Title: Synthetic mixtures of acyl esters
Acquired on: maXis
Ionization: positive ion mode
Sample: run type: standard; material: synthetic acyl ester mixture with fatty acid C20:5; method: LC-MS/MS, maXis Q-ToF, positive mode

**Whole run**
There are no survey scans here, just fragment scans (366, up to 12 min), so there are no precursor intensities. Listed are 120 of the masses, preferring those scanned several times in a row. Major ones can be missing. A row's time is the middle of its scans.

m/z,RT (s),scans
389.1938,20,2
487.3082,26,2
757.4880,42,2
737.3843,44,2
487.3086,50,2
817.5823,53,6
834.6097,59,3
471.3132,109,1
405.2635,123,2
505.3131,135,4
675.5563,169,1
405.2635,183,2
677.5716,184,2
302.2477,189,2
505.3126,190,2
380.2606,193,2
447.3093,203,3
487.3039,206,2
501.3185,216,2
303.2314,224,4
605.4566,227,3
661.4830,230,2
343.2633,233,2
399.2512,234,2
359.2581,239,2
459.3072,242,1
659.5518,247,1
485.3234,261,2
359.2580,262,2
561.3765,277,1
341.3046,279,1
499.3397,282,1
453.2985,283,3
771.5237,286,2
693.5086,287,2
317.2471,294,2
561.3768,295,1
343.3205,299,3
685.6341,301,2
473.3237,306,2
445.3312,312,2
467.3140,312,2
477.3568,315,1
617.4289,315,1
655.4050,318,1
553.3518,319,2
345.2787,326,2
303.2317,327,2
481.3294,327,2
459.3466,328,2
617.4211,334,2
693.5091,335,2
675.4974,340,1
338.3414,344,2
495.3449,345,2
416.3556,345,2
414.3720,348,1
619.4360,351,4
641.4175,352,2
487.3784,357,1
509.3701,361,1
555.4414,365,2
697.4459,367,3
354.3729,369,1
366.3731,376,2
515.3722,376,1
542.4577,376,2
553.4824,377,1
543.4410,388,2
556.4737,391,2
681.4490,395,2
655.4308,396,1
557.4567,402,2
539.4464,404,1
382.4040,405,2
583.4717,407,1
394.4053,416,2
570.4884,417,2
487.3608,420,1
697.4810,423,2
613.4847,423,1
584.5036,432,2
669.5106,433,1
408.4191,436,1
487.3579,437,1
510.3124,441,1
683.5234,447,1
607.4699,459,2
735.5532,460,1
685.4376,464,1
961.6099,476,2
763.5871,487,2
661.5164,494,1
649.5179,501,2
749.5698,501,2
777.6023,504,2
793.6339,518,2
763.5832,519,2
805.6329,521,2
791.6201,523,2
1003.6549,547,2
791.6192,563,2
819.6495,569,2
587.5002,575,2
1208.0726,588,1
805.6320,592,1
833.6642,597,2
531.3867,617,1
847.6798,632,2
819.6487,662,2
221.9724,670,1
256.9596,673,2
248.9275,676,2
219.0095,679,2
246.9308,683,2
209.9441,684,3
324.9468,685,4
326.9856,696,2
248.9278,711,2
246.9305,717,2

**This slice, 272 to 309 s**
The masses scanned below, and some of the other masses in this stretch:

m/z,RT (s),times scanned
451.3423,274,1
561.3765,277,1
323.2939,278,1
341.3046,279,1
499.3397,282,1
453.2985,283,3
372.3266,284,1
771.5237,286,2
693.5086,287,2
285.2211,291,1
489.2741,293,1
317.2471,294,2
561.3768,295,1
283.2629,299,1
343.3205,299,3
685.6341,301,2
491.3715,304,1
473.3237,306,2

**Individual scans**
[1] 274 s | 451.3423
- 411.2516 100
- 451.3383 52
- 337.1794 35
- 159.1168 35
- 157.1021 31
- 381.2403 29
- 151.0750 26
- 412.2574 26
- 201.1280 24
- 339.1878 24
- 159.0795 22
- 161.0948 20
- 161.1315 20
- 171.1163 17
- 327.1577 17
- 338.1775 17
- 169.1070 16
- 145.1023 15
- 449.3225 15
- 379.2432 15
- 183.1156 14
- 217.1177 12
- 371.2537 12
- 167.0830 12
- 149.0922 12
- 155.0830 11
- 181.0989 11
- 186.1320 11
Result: Tentative composition C27H47O5+. Some main peaks are unassigned, so the spectrum may be mixed.

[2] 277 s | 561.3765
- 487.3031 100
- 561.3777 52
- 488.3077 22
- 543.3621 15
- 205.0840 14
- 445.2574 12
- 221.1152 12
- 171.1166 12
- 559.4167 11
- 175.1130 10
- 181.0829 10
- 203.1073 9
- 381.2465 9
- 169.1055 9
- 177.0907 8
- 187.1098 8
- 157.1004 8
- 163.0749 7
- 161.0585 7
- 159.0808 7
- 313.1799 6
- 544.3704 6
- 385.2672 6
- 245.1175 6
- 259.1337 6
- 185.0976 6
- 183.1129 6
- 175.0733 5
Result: Tentative composition C31H54NaO7+. (p = 0.53).
Assigned peaks:
m/z 159.0808 C11H11O+
m/z 161.0585 C10H9O2+
m/z 163.0749 C10H11O2+
m/z 171.1166 C13H15+
m/z 175.0733 C9H12NaO2+
m/z 177.0907 C11H13O2+
m/z 181.0829 C8H14NaO3+
m/z 187.1098 C11H16NaO+
m/z 203.1073 C13H15O2+
m/z 205.0840 C10H14NaO3+
m/z 221.1152 C11H18NaO3+
m/z 245.1175 C15H17O3+
m/z 487.3031 C27H44NaO6+ (C4H10O lost)
m/z 543.3621 C31H52NaO6+ (H2O lost)
m/z 561.3777 precursor

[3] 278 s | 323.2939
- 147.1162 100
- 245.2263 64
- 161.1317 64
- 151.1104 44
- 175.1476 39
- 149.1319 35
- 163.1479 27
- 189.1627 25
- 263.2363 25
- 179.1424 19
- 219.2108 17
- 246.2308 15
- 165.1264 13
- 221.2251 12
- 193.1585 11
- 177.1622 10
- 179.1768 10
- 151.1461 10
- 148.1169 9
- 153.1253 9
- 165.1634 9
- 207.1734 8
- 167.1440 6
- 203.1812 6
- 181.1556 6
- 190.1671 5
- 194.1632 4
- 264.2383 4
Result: A weak lead: FA 18:2 ester of isopropanol, C21H38O2, [M+H]+. (p = 0.63).
Assigned peaks:
m/z 147.1162 C11H15+
m/z 149.1319 C11H17+ (C10H22O2 lost)
m/z 161.1317 C12H17+
m/z 163.1479 C12H19+ (C9H20O2 lost)
m/z 165.1264 C11H17O+ (C10H22O lost)
m/z 165.1634 C12H21+ (C9H18O2 lost)
m/z 175.1476 C13H19+
m/z 179.1424 C12H19O+ (C9H20O lost)
m/z 193.1585 C13H21O+ (C8H18O lost)
m/z 207.1734 C14H23O+ (C7H16O lost)
m/z 219.2108 C16H27+ (C5H12O2 lost)
m/z 221.2251 C16H29+ (C5H10O2 lost)
m/z 245.2263 C18H29+
m/z 263.2363 C18H31O+ (C3H8O lost)

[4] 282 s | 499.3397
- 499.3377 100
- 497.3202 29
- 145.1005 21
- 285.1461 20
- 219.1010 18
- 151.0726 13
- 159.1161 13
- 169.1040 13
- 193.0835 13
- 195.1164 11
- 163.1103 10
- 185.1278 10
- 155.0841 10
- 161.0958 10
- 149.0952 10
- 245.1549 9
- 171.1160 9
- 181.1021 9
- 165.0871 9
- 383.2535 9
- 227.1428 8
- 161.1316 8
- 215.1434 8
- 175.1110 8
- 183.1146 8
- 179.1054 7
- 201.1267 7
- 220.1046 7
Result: Tentative composition C29H48NaO5+. This ion alone may not settle the call. (p = 0.82).
Assigned peaks:
m/z 149.0952 C10H13O+
m/z 151.0726 C7H12NaO2+
m/z 159.1161 C12H15+
m/z 161.0958 C11H13O+
m/z 161.1316 C12H17+
m/z 171.1160 C13H15+
m/z 175.1110 C12H15O+
m/z 179.1054 C11H15O2+
m/z 193.0835 C9H14NaO3+
m/z 195.1164 C15H15+
m/z 201.1267 C14H17O+
m/z 215.1434 C15H19O+
m/z 219.1010 C13H15O3+
m/z 227.1428 C16H19O+
m/z 285.1461 C16H22NaO3+
m/z 383.2535 C23H36NaO3+ (C6H12O2 lost)
m/z 499.3377 precursor

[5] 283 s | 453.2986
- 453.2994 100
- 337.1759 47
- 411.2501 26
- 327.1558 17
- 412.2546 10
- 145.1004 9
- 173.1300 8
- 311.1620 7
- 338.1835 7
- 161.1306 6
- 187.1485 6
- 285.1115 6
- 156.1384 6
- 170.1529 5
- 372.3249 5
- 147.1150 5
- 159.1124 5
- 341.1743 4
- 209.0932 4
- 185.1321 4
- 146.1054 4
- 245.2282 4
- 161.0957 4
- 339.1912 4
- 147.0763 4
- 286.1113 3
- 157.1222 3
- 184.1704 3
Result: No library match. No confident formula. Precursor loses C3H6 to 411.2501. Low-mass fragments fit 159.1124 C7H15N2O2+, 157.1222 C9H17O2+, 156.1384 C9H18NO+, 147.0763 C5H11N2O3+.

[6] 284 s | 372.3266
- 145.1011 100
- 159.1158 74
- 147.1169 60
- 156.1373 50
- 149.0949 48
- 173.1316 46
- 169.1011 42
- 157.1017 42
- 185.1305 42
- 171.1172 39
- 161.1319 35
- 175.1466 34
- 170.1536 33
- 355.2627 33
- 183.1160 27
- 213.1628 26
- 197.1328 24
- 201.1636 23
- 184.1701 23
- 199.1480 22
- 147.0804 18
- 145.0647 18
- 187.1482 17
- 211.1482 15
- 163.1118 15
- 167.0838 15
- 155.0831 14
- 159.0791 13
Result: Tentative composition C25H42NO+. (p = 0.53).
Assigned peaks:
m/z 145.0647 C10H9O+
m/z 147.0804 C10H11O+
m/z 147.1169 C11H15+
m/z 149.0949 C10H13O+
m/z 156.1373 C9H18NO+
m/z 159.1158 C12H15+
m/z 161.1319 C12H17+
m/z 163.1118 C11H15O+
m/z 170.1536 C10H20NO+
m/z 171.1172 C13H15+
m/z 173.1316 C13H17+ (C12H25NO lost)
m/z 183.1160 C14H15+
m/z 184.1701 C11H22NO+ (C14H20 lost)
m/z 187.1482 C14H19+ (C11H23NO lost)
m/z 197.1328 C15H17+
m/z 199.1480 C15H19+ (C10H23NO lost)
m/z 201.1636 C15H21+ (C10H21NO lost)
m/z 213.1628 C16H21+ (C9H21NO lost)

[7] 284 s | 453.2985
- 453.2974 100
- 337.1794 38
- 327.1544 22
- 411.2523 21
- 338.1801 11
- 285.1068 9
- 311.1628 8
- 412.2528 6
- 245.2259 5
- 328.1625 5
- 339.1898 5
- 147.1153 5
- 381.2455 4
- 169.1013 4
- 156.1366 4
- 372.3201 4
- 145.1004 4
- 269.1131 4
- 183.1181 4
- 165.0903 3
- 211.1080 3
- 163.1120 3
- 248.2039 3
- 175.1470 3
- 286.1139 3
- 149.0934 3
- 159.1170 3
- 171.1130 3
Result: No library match. No confident formula. Low-mass fragments fit 163.1120 C11H15O+, 159.1170 C12H15+.

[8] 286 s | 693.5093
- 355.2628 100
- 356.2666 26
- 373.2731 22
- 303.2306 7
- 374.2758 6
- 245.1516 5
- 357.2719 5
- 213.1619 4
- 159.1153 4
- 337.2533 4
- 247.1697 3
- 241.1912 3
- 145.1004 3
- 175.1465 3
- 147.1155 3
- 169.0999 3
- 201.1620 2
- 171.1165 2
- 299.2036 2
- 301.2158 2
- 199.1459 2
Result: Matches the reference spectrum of *OC1CCC2(C)C(C1)CC(O)C1C2CC(O)C2(C)C(C(C)CCC(=O)O)CCC12 with * = one 20:5 acyl chain: C44H68O6, ion [M+H]+. Double-bond position and branching are not determined.
Assigned peaks:
m/z 247.1697 C16H23O2+
m/z 303.2306 C20H31O2+
m/z 337.2533 C24H33O+
m/z 355.2628 C24H35O2+
m/z 373.2731 C24H37O3+

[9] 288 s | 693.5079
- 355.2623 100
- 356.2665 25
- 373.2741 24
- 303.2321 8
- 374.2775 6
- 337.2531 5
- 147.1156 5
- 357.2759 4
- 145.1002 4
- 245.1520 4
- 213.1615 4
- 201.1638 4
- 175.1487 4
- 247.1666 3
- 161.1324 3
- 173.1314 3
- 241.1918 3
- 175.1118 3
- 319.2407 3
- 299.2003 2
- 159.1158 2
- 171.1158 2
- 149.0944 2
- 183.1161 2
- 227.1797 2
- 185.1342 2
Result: C44H68O6, seen as [M+H]+: *OC1CCC2(C)C(C1)CC(O)C1C2CC(O)C2(C)C(C(C)CCC(=O)O)CCC12 with * = one 20:5 acyl chain. The chain is known only by its carbons and double bonds.
Assigned peaks:
m/z 147.1156 C11H15+
m/z 159.1158 C12H15+
m/z 161.1324 C12H17+
m/z 173.1314 C13H17+
m/z 175.1118 C12H15O+
m/z 175.1487 C13H19+
m/z 183.1161 C14H15+
m/z 201.1638 C15H21+
m/z 227.1797 C17H23+
m/z 245.1520 C16H21O2+
m/z 303.2321 C20H31O2+
m/z 319.2407 C24H31+
m/z 337.2531 C24H33O+
m/z 355.2623 C24H35O2+
m/z 373.2741 C24H37O3+

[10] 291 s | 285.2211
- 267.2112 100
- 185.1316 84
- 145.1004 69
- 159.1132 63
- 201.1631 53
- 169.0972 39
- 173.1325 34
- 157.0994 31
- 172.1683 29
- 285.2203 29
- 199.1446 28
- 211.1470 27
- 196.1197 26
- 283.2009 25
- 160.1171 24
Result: Composition C20H29O+; not identified further. (p = 0.99).
Chance of each structure:
7alpha-hydroxydehydroabietinol, CC(C)c1ccc2c(c1)C(O)CC1C(C)(CO)CCCC21C as [M+H-H2O]+ 8%
C=C1C=C2CC(C)C3C(CCC4(C)C(=O)CCC34)C2CC1 as [M+H]+ 5%
CC12CCCCC1=CC=C1C2CCC2(C)C(C=O)CCC12 as [M+H]+ 4%
something else 83%
Assigned peaks:
m/z 173.1325 C13H17+ (C7H12O lost)
m/z 185.1316 C14H17+ (C6H12O lost)
m/z 201.1631 C15H21+ (C5H8O lost)
m/z 211.1470 C16H19+ (C4H10O lost)
m/z 267.2112 C20H27+ (H2O lost)
m/z 285.2203 precursor

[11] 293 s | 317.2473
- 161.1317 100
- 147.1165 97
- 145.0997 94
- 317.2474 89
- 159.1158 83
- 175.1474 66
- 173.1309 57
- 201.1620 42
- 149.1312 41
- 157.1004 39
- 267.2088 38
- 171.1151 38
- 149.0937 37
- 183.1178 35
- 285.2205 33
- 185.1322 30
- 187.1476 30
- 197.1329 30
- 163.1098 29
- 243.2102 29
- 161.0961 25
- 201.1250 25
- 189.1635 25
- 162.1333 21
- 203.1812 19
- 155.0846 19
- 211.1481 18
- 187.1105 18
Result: A weak lead: FA 20:5 methyl ester, C21H32O2, [M+H]+. (p = 0.66).
Assigned peaks:
m/z 147.1165 C11H15+ (C10H18O2 lost)
m/z 155.0846 C12H11+
m/z 159.1158 C12H15+ (C9H18O2 lost)
m/z 161.0961 C11H13O+ (C10H20O lost)
m/z 161.1317 C12H17+ (C9H16O2 lost)
m/z 175.1474 C13H19+ (C8H14O2 lost)
m/z 185.1322 C14H17+ (C7H16O2 lost)
m/z 187.1105 C13H15O+ (C8H18O lost)
m/z 187.1476 C14H19+ (C7H14O2 lost)
m/z 189.1635 C14H21+ (C7H12O2 lost)
m/z 243.2102 C18H27+ (C3H6O2 lost)
m/z 285.2205 C20H29O+ (CH4O lost)
m/z 317.2474 precursor

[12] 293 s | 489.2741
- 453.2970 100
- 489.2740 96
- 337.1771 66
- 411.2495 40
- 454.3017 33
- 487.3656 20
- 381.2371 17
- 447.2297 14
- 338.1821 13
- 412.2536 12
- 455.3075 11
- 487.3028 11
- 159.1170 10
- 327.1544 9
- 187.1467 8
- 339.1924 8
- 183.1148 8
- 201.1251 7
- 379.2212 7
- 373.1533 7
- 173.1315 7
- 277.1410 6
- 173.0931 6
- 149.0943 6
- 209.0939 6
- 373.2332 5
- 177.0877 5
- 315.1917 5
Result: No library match. No confident formula. Precursor loses HCl to 453.2970. Low-mass fragments fit 173.1315 C13H17+, 159.1170 C12H15+.

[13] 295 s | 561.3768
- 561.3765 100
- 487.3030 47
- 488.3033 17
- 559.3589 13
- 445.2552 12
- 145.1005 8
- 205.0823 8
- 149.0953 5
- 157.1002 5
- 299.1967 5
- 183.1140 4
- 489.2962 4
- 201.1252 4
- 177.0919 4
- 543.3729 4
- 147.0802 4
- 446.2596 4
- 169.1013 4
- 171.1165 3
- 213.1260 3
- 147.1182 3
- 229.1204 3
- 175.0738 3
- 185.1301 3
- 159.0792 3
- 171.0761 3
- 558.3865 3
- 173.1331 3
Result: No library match. No confident formula. Low-mass fragments fit 171.1165 C13H15+, 171.0761 C7H11N2O3+.

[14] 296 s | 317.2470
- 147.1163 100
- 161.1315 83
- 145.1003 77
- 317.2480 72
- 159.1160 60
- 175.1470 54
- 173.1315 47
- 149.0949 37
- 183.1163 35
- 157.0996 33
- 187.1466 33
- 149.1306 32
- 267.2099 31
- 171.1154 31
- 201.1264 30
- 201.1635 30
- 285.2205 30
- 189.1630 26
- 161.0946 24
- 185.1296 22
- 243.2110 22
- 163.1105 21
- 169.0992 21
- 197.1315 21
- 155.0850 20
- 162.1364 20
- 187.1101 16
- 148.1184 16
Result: A weak lead: FA 20:5 methyl ester, C21H32O2, [M+H]+. (p = 0.66).
Assigned peaks:
m/z 147.1163 C11H15+ (C10H18O2 lost)
m/z 149.0949 C10H13O+ (C11H20O lost)
m/z 155.0850 C12H11+
m/z 159.1160 C12H15+ (C9H18O2 lost)
m/z 161.1315 C12H17+ (C9H16O2 lost)
m/z 163.1105 C11H15O+ (C10H18O lost)
m/z 173.1315 C13H17+ (C8H16O2 lost)
m/z 175.1470 C13H19+ (C8H14O2 lost)
m/z 189.1630 C14H21+ (C7H12O2 lost)
m/z 201.1264 C14H17O+ (C7H16O lost)
m/z 201.1635 C15H21+ (C6H12O2 lost)
m/z 243.2110 C18H27+ (C3H6O2 lost)
m/z 267.2099 C20H27+
m/z 285.2205 C20H29O+ (CH4O lost)
m/z 317.2480 precursor

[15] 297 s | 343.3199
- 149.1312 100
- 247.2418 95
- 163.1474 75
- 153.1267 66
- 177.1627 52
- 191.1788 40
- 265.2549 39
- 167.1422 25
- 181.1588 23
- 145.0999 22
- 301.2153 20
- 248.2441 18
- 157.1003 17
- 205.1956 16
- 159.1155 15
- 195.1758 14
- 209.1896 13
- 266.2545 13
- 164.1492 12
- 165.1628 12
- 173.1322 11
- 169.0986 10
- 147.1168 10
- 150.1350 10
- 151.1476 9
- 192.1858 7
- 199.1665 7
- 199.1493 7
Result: C21H43O3+; most likely C21H42O3 as [M+H]+. No structure assigned. (p = 0.97). Class: Fatty Acyls.
Assigned peaks:
m/z 147.1168 C11H15+
m/z 149.1312 C11H17+
m/z 151.1476 C11H19+
m/z 153.1267 C10H17O+
m/z 163.1474 C12H19+
m/z 165.1628 C12H21+
m/z 167.1422 C11H19O+
m/z 177.1627 C13H21+
m/z 181.1588 C12H21O+
m/z 247.2418 C18H31+

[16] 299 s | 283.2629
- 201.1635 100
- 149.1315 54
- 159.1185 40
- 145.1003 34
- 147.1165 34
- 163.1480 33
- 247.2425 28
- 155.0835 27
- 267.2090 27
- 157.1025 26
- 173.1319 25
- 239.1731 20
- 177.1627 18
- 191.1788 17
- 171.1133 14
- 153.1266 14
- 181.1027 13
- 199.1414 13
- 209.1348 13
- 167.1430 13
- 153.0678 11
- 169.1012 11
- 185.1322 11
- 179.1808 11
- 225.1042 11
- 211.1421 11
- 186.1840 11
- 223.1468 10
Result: C18H35O2+; most likely C18H34O2 as [M+H]+. No structure assigned. Some main peaks are unassigned, so the spectrum may be mixed.

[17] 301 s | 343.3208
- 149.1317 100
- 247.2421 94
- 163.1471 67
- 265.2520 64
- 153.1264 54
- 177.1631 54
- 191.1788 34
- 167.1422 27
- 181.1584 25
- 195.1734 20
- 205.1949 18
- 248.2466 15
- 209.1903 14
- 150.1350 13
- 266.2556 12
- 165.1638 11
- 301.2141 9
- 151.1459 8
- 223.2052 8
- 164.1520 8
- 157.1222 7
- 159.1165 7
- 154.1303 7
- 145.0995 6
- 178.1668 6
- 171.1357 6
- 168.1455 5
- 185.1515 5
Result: C21H43O3+; most likely C21H42O3 as [M+H]+. No structure assigned. (p = 0.99). Class: Fatty Acyls.
Assigned peaks:
m/z 149.1317 C11H17+
m/z 153.1264 C10H17O+
m/z 157.1222 C9H17O2+ (C12H26O lost)
m/z 163.1471 C12H19+
m/z 165.1638 C12H21+
m/z 167.1422 C11H19O+
m/z 177.1631 C13H21+
m/z 181.1584 C12H21O+
m/z 247.2421 C18H31+
m/z 265.2520 C18H33O+

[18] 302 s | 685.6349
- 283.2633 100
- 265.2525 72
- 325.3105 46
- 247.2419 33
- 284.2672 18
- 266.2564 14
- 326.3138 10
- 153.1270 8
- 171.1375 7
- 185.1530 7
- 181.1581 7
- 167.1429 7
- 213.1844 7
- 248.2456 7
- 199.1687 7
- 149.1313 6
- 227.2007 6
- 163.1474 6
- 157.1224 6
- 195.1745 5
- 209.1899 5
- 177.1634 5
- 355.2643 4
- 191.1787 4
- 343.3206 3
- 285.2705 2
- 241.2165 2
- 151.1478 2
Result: Comes out with scan 15, and the two masses fit one molecule, C21H42O3, as [M+H]+ there and [2M+H]+ here. That would make the ion C42H85O6+.
Assigned peaks:
m/z 149.1313 C11H17+
m/z 153.1270 C10H17O+
m/z 157.1224 C9H17O2+
m/z 163.1474 C12H19+
m/z 167.1429 C11H19O+
m/z 171.1375 C10H19O2+
m/z 177.1634 C13H21+
m/z 181.1581 C12H21O+
m/z 185.1530 C11H21O2+
m/z 195.1745 C13H23O+
m/z 199.1687 C12H23O2+
m/z 209.1899 C14H25O+
m/z 213.1844 C13H25O2+
m/z 227.2007 C14H27O2+
m/z 247.2419 C18H31+
m/z 265.2525 C18H33O+
m/z 283.2633 C18H35O2+
m/z 325.3105 C21H41O2+

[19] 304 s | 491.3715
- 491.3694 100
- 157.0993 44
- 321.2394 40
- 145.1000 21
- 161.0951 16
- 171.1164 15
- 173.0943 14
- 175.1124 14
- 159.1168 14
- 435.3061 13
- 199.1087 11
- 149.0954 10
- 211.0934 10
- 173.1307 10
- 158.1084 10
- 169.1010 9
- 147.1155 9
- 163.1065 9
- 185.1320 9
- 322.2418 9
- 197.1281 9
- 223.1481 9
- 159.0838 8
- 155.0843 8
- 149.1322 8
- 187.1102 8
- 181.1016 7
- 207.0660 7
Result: Tentative composition C30H51O5+. A better scan would help confirm this.

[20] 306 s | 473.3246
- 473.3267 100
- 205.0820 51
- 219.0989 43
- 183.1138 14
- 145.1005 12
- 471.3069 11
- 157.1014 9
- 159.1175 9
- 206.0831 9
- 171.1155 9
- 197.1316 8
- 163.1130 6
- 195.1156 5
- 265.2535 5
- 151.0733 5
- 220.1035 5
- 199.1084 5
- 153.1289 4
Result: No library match. No confident formula.

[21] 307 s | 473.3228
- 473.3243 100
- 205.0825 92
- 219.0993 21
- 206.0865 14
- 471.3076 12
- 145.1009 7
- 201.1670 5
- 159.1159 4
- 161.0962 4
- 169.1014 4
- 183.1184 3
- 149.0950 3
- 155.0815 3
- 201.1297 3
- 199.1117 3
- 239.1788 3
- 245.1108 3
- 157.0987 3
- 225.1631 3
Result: C27H46NaO5+; most likely C27H46O5 as [M+Na]+. No structure assigned. (p = 0.93). Class: Prenol lipids.
Assigned peaks:
m/z 159.1159 C12H15+
m/z 161.0962 C11H13O+
m/z 205.0825 C10H14NaO3+
m/z 219.0993 C11H16NaO3+
m/z 473.3243 precursor

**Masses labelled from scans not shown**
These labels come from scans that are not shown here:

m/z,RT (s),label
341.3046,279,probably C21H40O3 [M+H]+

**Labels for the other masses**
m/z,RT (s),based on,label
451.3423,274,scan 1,tentatively C27H47O5+ (the spectrum may be mixed)
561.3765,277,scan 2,tentatively C31H54NaO7+
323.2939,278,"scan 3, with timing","tentatively FA 18:2 ester of isopropanol, C21H38O2 [M+H]+, though it may just be [M+H-H2O]+ of the molecule that gives 341.3046 (C21H40O3)"
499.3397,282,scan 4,tentatively C29H48NaO5+
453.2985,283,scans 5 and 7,unknown
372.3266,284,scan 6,tentatively C25H42NO+
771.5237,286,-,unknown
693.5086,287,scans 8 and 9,probably C44H68O6 [M+H]+
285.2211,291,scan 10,C20H29O+
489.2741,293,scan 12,unknown
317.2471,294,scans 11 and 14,"tentatively FA 20:5 methyl ester, C21H32O2 [M+H]+"
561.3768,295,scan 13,unknown
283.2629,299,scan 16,probably C18H34O2 [M+H]+ (the spectrum may be mixed)
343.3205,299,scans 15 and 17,probably C21H42O3 [M+H]+
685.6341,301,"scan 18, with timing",probably [2M+H]+ of the molecule that gives 343.3205 (C21H42O3)
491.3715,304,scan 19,tentatively C30H51O5+
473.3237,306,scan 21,probably C27H46O5 [M+Na]+

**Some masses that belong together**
- At 299 s, 2 masses probably come from one molecule, C21H42O3: 343.3205 [M+H]+ and 685.6341 [2M+H]+.